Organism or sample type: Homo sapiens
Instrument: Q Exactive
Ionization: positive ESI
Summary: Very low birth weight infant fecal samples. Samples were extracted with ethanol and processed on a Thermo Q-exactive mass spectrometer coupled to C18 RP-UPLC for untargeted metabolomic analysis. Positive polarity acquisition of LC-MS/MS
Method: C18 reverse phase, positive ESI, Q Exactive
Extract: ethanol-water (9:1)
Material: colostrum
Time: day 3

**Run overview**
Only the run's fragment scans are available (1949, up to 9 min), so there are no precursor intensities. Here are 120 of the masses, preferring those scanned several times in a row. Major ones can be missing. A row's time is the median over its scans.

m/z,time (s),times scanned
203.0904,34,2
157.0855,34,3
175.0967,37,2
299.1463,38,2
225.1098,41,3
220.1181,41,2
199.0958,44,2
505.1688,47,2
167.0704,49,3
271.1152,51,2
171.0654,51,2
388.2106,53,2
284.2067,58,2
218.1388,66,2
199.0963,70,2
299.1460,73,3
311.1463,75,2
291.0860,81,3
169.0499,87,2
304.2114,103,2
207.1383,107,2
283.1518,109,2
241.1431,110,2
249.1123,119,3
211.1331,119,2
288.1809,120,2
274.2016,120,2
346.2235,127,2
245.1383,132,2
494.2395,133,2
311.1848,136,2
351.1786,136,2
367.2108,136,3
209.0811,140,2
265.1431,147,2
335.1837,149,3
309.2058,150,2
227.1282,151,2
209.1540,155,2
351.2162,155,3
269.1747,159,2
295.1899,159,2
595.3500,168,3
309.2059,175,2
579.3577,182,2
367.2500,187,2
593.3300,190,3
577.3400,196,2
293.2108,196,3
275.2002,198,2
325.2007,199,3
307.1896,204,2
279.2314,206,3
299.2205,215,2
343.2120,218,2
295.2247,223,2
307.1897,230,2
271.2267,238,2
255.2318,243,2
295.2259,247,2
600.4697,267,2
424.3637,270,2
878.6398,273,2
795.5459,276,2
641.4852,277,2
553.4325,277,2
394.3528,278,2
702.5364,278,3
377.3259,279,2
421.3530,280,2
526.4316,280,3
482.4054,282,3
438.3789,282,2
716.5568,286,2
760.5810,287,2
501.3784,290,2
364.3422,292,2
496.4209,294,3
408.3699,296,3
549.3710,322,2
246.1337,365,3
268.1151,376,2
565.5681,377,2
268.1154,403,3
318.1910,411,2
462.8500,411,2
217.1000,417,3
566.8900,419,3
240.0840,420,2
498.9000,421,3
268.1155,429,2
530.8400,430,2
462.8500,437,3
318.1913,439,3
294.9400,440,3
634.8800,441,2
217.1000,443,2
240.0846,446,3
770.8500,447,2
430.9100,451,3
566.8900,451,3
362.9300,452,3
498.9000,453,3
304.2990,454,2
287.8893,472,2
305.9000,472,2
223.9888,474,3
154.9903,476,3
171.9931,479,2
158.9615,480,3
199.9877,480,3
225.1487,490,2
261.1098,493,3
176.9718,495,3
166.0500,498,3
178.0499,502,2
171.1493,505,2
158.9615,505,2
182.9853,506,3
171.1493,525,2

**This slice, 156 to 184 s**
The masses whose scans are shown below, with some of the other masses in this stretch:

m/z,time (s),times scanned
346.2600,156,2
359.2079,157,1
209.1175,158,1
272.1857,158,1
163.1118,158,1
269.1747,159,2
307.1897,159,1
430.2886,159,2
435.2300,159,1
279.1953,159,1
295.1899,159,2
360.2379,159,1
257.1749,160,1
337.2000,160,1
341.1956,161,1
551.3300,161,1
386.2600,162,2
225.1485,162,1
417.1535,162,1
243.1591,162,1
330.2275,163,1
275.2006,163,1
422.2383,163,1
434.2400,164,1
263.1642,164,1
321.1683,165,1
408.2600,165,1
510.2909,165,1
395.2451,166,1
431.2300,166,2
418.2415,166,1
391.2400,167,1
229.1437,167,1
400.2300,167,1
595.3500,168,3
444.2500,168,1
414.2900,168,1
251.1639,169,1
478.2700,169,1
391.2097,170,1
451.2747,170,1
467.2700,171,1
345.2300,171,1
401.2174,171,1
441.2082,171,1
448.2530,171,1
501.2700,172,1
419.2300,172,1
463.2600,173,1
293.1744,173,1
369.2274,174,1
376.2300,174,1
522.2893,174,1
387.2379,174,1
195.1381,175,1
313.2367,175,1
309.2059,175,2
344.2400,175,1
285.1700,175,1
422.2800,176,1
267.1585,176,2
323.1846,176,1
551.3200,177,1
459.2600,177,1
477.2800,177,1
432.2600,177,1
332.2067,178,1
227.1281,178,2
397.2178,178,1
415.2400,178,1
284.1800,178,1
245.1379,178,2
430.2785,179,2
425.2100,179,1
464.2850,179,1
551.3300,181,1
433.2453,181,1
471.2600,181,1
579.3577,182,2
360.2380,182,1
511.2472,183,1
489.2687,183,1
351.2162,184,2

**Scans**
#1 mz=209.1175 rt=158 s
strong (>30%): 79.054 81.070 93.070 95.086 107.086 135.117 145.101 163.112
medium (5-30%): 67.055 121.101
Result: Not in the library, but it fragments like Dihydroactinidiolide (CC1(C)CCCC2(C)OC(=O)C=C12) offset by +27.9949 = +CO. Likely C12H16O3, observed as [M+H]+. The link is tentative.
Fragment ions:
163.112: C11H15O+ (CH2O2 lost)
145.101: C11H13+ (CH2O2 + H2O lost)
135.117: C10H15+ (C2H2O3 lost)
107.086: C8H11+
95.086: C7H11+
93.070: C7H9+
81.070: C6H9+
79.054: C6H7+
67.055: C5H7+

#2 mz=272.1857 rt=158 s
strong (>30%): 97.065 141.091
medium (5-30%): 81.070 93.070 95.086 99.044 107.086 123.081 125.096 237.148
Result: Ion C14H26NO4+, likely [M+NH4]+ of C14H22O4; structure open. Estimated probability 0.92.
Fragment ions:
237.148: C14H21O3+ (H2O + NH3 lost)
141.091: C8H13O2+
107.086: C8H11+
99.044: C5H7O2+
97.065: C6H9O+
95.086: C7H11+
93.070: C7H9+
81.070: C6H9+

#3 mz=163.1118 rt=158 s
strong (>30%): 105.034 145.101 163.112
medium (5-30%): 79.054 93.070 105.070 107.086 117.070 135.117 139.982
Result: The ion is C11H15O+. Estimated probability 1.00.
Fragment ions:
163.112: precursor
145.101: C11H13+ (H2O lost)
135.117: C10H15+ (CO lost)
117.070: C9H9+ (C2H6O lost)
107.086: C8H11+ (C3H4O lost)
105.070: C8H9+ (C3H6O lost)
105.034: C7H5O+ (C4H10 lost)
93.070: C7H9+ (C4H6O lost)
79.054: C6H7+ (C5H8O lost)

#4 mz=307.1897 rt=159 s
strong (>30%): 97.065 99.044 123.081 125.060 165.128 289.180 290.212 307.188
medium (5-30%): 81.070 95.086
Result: The ion is C18H27O4+. Estimated probability 0.97.
Fragment ions:
307.188: precursor
289.180: C18H25O3+ (H2O lost)
165.128: C11H17O+
125.060: C7H9O2+
99.044: C5H7O2+
97.065: C6H9O+
95.086: C7H11+
81.070: C6H9+

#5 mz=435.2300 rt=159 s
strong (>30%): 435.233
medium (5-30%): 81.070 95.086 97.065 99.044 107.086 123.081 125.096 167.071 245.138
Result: The ion is C26H36KO3+. Another ion of the same compound would help confirm this. Estimated probability 0.92.
Fragment ions:
435.233: precursor
167.071: C9H11O3+
107.086: C8H11+
99.044: C5H7O2+
97.065: C6H9O+
95.086: C7H11+
81.070: C6H9+

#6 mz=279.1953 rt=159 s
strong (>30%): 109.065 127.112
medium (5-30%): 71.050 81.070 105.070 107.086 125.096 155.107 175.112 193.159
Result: The ion is C17H27O3+. Estimated probability 0.99.
Fragment ions:
193.159: C13H21O+ (C4H6O2 lost)
175.112: C12H15O+
155.107: C9H15O2+
127.112: C8H15O+
109.065: C7H9O+
107.086: C8H11+
105.070: C8H9+
81.070: C6H9+
71.050: C4H7O+

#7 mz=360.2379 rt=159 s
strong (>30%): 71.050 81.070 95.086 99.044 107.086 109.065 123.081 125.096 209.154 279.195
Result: Ion C18H34NO6+, likely [M+NH4]+ of C18H30O6; structure open. Estimated probability 0.99.
Fragment ions:
279.195: C17H27O3+
209.154: C13H21O2+
109.065: C7H9O+
107.086: C8H11+
99.044: C5H7O2+
95.086: C7H11+
81.070: C6H9+
71.050: C4H7O+

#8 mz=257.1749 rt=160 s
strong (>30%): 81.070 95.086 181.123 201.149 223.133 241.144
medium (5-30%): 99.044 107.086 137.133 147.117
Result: Best ion formula, uncertain: C14H25O4+. Another ion of the same compound would help confirm this. Estimated probability 0.78.
Fragment ions:
241.144: C13H21O4+ (CH4 lost)
223.133: C13H19O3+
201.149: C11H21O3+ (C3H4O lost)
181.123: C11H17O2+ (C3H8O2 lost)
147.117: C11H15+
137.133: C10H17+
107.086: C8H11+
99.044: C5H7O2+
95.086: C7H11+
81.070: C6H9+

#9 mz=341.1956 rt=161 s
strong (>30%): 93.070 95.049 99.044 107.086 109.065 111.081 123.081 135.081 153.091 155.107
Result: The ion is C18H29O6+. Estimated probability 0.98.
Fragment ions:
155.107: C9H15O2+
153.091: C9H13O2+
111.081: C7H11O+
109.065: C7H9O+
107.086: C8H11+
99.044: C5H7O2+
95.049: C6H7O+
93.070: C7H9+

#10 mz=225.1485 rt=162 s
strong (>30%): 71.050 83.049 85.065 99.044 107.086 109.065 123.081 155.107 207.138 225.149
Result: The ion is C13H21O3+. Estimated probability 1.00.
Fragment ions:
225.149: precursor
207.138: C13H19O2+ (H2O lost)
155.107: C9H15O2+ (C4H6O lost)
109.065: C7H9O+
107.086: C8H11+
99.044: C5H7O2+
85.065: C5H9O+
83.049: C5H7O+
71.050: C4H7O+

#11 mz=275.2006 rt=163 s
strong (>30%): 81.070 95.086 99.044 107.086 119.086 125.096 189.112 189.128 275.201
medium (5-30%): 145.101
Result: The ion is C18H27O2+. Estimated probability 1.00.
Fragment ions:
275.201: precursor
189.128: C13H17O+ (C5H10O lost)
145.101: C11H13+
119.086: C9H11+
107.086: C8H11+
99.044: C5H7O2+
95.086: C7H11+
81.070: C6H9+

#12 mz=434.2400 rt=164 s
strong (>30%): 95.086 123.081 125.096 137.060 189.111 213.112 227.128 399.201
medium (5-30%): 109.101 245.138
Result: Ion C20H36NO9+, likely [M+NH4]+ of C20H32O9; structure open. Estimated probability 0.99.
Fragment ions:
399.201: C20H31O8+ (H2O + NH3 lost)
245.138: C12H21O5+
227.128: C12H19O4+
213.112: C11H17O4+
189.111: C9H17O4+
137.060: C8H9O2+
109.101: C8H13+
95.086: C7H11+

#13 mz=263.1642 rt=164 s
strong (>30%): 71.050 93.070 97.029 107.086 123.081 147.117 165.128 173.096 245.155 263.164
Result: The ion is C16H23O3+. Estimated probability 1.00.
Fragment ions:
263.164: precursor
245.155: C16H21O2+ (H2O lost)
173.096: C12H13O+ (C4H10O2 lost)
165.128: C11H17O+ (C5H6O2 lost)
147.117: C11H15+
107.086: C8H11+
97.029: C5H5O2+
93.070: C7H9+
71.050: C4H7O+

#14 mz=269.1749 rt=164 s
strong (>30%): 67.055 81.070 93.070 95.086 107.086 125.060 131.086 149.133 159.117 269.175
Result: The ion is C15H25O4+. Estimated probability 1.00.
Fragment ions:
269.175: precursor
159.117: C12H15+
149.133: C11H17+
131.086: C10H11+
125.060: C7H9O2+
107.086: C8H11+
95.086: C7H11+
93.070: C7H9+
81.070: C6H9+
67.055: C5H7+

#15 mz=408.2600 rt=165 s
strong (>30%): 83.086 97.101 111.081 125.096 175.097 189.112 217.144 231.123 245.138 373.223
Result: Ion C19H38NO8+, likely [M+NH4]+ of C19H34O8; structure open. Estimated probability 0.99.
Fragment ions:
373.223: C19H33O7+ (H2O + NH3 lost)
245.138: C12H21O5+
231.123: C11H19O5+
217.144: C11H21O4+
189.112: C9H17O4+
175.097: C8H15O4+
111.081: C7H11O+
97.101: C7H13+
83.086: C6H11+

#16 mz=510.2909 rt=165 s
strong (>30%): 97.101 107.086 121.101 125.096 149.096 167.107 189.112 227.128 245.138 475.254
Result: Ion C23H44NO11+, likely [M+NH4]+ of C23H40O11; structure open. Estimated probability 0.99.
Fragment ions:
475.254: C23H39O10+ (H2O + NH3 lost)
245.138: C12H21O5+
227.128: C12H19O4+
189.112: C9H17O4+
167.107: C10H15O2+
107.086: C8H11+
97.101: C7H13+

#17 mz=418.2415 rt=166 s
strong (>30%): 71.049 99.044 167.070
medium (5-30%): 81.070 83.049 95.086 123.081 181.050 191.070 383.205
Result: Ion C20H36NO8+, likely [M+NH4]+ of C20H32O8; structure open. Estimated probability 0.91.
Fragment ions:
383.205: C20H31O7+ (H2O + NH3 lost)
191.070: C11H11O3+
181.050: C9H9O4+
167.070: C9H11O3+
99.044: C5H7O2+
95.086: C7H11+
83.049: C5H7O+
81.070: C6H9+
71.049: C4H7O+

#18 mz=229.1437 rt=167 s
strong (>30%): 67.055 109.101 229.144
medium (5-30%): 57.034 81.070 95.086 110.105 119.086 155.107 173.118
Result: The ion is C12H21O4+. Estimated probability 1.00.
Fragment ions:
229.144: precursor
173.118: C9H17O3+ (C3H4O lost)
155.107: C9H15O2+ (C3H6O2 lost)
119.086: C9H11+
109.101: C8H13+
95.086: C7H11+
81.070: C6H9+
67.055: C5H7+
57.034: C3H5O+

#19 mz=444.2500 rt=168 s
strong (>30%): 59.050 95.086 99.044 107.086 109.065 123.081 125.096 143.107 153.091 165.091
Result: Small ions: 107.086 C8H11+, 95.086 C7H11+, 59.050 C3H7O+. Tentative formulas, best first: C24H34N3O5+, score 0.27; C22H39NO6P+, score 0.26.

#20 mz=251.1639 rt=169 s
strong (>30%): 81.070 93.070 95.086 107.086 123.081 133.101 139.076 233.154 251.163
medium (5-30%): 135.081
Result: Level 3: related to the [M+H-2H2O]+ ion of Dihydroartemisinin, CC1CCC2C(C)C(O)OC3OC4(C)CCC1C32OO4, with +H2 (+2.0157 Da). That gives C15H23O3+. Probably two more hydrogens (a reduced form); the site is not known. The link is tentative.
Fragment ions:
251.163: precursor
233.154: C15H21O2+ (H2O lost)
139.076: C8H11O2+
107.086: C8H11+
95.086: C7H11+
93.070: C7H9+
81.070: C6H9+

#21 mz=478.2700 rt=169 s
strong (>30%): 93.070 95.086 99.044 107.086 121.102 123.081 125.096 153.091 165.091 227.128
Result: Small ions: 107.086 C8H11+, 95.086 C7H11+, 93.070 C7H9+. Tentative formulas, best first: C28H36N3O4+, score 0.12; C26H41NO5P+, score 0.09.

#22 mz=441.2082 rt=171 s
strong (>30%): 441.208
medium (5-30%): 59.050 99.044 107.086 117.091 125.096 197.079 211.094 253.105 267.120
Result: Ion C20H34NaO9+, likely [M+Na]+ of C20H34O9; structure open. Estimated probability 0.94.
Fragment ions:
441.208: precursor
267.120: C12H20NaO5+
253.105: C11H18NaO5+
211.094: C9H16NaO4+
197.079: C8H14NaO4+
117.091: C6H13O2+
107.086: C8H11+
99.044: C5H7O2+
59.050: C3H7O+

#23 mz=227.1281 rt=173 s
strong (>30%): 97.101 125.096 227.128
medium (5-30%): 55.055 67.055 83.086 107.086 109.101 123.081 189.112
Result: The ion is C12H19O4+. Estimated probability 1.00.
Fragment ions:
227.128: precursor
189.112: C9H17O4+ (C3H2 lost)
109.101: C8H13+
107.086: C8H11+
97.101: C7H13+
83.086: C6H11+
67.055: C5H7+
55.055: C4H7+

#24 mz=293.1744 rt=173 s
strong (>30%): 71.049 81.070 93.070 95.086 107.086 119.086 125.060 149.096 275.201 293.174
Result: The ion is C17H25O4+. Estimated probability 0.99.
Fragment ions:
293.174: precursor
125.060: C7H9O2+
119.086: C9H11+
107.086: C8H11+
95.086: C7H11+
93.070: C7H9+
81.070: C6H9+
71.049: C4H7O+

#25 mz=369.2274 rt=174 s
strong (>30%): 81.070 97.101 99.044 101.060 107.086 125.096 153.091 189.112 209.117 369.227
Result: Best ion formula, uncertain: C20H33O6+. Estimated probability 0.76.
Fragment ions:
369.227: precursor
209.117: C12H17O3+
189.112: C9H17O4+
153.091: C9H13O2+
107.086: C8H11+
101.060: C5H9O2+
99.044: C5H7O2+
97.101: C7H13+
81.070: C6H9+

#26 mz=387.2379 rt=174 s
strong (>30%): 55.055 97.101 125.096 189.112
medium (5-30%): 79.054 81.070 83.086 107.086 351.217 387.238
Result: The ion is C20H35O7+. Estimated probability 1.00.
Fragment ions:
387.238: precursor
351.217: C20H31O5+ (2 H2O lost)
189.112: C9H17O4+
107.086: C8H11+
97.101: C7H13+
83.086: C6H11+
81.070: C6H9+
79.054: C6H7+
55.055: C4H7+

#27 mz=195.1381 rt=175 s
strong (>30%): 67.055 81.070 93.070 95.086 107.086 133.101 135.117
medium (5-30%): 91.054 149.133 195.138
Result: The ion is C12H19O2+. Estimated probability 1.00.
Fragment ions:
195.138: precursor
149.133: C11H17+ (CH2O2 lost)
135.117: C10H15+ (C2H4O2 lost)
107.086: C8H11+ (C4H8O2 lost)
95.086: C7H11+
93.070: C7H9+
91.054: C7H7+
81.070: C6H9+
67.055: C5H7+

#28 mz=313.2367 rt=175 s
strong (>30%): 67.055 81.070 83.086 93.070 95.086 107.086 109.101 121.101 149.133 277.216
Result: The ion is C18H33O4+. Estimated probability 1.00.
Fragment ions:
277.216: C18H29O2+ (2 H2O lost)
149.133: C11H17+
109.101: C8H13+
107.086: C8H11+
95.086: C7H11+
93.070: C7H9+
83.086: C6H11+
81.070: C6H9+
67.055: C5H7+

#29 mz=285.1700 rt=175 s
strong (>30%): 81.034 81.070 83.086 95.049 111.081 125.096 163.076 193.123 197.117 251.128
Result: Ion C15H25O5+, likely [M+H]+ of C15H24O5; structure open. Estimated probability 0.87.
Candidates for C15H24O5 [M+H]+, with the chance of each:
CCC=CCC1C(=O)CCC1CC(=O)OCC(O)CO, p=0.15
O=C(CCCCCCCc1ccco1)OCC(O)CO (in silico), p=0.05
not listed, p=0.80
Fragment ions:
251.128: C14H19O4+
197.117: C11H17O3+ (C4H8O2 lost)
193.123: C12H17O2+ (C3H8O3 lost)
111.081: C7H11O+
95.049: C6H7O+
83.086: C6H11+
81.070: C6H9+
81.034: C5H5O+

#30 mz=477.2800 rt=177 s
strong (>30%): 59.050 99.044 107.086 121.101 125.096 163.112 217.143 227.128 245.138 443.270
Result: Small ions: 107.086 C8H11+, 59.050 C3H7O+. Tentative formulas, best first: C22H41N2O9+, score 0.15.

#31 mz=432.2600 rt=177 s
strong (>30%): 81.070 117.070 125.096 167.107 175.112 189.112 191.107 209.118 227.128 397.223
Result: Ion C21H38NO8+, likely [M+NH4]+ of C21H34O8; structure open. Estimated probability 0.96.
Fragment ions:
397.223: C21H33O7+ (H2O + NH3 lost)
227.128: C12H19O4+
209.118: C12H17O3+
191.107: C12H15O2+
189.112: C9H17O4+
175.112: C12H15O+
167.107: C10H15O2+
117.070: C9H9+
81.070: C6H9+

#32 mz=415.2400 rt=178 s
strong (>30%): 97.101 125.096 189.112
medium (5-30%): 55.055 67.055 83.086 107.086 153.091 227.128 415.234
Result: Small ions: 107.086 C8H11+, 97.101 C7H13+, 83.086 C6H11+, 67.055 C5H7+, 55.055 C4H7+.

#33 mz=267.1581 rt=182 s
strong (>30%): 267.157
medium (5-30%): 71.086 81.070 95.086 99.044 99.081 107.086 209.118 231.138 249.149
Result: Precursor loses H2O to 249.149, 2 H2O to 231.138. Tentative formulas, best first: C15H23O4+, score 0.89. Assuming C15H23O4+: peaks explained: 249.149 C15H21O3+, 231.138 C15H19O2+, 209.118 C12H17O3+, 107.086 C8H11+, 99.081 C6H11O+, 99.044 C5H7O2+, 95.086 C7H11+, 81.070 C6H9+, 71.086 C5H11+.

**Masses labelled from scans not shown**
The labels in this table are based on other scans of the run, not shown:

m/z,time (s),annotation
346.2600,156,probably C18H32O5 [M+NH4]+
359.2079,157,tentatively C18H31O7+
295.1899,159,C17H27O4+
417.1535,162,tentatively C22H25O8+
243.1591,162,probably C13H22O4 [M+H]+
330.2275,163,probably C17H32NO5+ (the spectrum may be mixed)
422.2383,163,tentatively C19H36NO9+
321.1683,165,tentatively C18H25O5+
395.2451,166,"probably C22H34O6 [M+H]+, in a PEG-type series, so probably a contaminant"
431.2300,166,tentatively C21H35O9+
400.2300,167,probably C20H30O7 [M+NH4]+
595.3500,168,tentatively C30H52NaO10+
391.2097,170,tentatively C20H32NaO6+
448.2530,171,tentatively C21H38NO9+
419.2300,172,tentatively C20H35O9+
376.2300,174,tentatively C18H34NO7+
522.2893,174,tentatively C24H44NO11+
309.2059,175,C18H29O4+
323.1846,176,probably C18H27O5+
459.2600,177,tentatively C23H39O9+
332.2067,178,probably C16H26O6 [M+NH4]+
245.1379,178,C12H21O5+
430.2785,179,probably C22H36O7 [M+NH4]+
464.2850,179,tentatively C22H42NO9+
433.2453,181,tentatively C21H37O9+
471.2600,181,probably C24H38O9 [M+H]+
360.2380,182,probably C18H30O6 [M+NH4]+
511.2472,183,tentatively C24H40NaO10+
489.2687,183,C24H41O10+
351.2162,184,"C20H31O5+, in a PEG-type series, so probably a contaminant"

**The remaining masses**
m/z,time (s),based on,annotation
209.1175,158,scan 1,probably C12H16O3 [M+H]+
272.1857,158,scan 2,probably C14H22O4 [M+NH4]+
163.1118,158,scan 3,C11H15O+
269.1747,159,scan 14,C15H25O4+
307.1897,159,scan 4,"C18H27O4+, in a PEG-type series, so probably a contaminant"
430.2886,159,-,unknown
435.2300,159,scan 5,probably C26H36KO3+
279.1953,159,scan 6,C17H27O3+
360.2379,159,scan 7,probably C18H30O6 [M+NH4]+
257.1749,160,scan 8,tentatively C14H25O4+
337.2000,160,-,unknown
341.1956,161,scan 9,C18H29O6+
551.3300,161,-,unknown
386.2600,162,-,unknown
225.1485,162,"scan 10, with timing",probably [M+H-H2O]+ of the molecule that gives 243.1591 (C13H22O4)
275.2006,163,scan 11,C18H27O2+
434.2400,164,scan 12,probably C20H32O9 [M+NH4]+
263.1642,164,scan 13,"C16H23O3+, in a PEG-type series, so probably a contaminant"
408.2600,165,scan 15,probably C19H34O8 [M+NH4]+
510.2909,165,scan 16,probably C23H40O11 [M+NH4]+
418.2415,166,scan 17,probably C20H32O8 [M+NH4]+
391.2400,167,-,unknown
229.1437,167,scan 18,C12H21O4+
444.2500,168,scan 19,unknown
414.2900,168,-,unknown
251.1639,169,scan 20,C15H23O3+
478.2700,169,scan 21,unknown
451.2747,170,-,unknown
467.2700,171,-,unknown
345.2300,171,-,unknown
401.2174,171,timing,probably [M+H]+ of the molecule that gives 418.2415 (C20H32O8)
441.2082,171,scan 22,probably C20H34O9 [M+Na]+
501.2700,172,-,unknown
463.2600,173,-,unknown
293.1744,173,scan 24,C17H25O4+
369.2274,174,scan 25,tentatively C20H33O6+
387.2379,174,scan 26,C20H35O7+
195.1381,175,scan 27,C12H19O2+
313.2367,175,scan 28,C18H33O4+
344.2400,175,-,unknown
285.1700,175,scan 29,probably C15H24O5 [M+H]+
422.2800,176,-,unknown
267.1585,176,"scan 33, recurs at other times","unknown (perhaps background, or a peak's tail)"
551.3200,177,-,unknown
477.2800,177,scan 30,unknown
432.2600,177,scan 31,probably C21H34O8 [M+NH4]+
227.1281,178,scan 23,C12H19O4+
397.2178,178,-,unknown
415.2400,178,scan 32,unknown
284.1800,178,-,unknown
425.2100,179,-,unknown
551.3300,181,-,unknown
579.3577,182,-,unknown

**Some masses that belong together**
- At 162 s, 2 masses probably come from one molecule, C13H22O4: 243.1591 [M+H]+ and 225.1485 [M+H-H2O]+.
- At 166 s, 2 masses probably come from one molecule, C20H32O8: 418.2415 [M+NH4]+ and 401.2174 [M+H]+.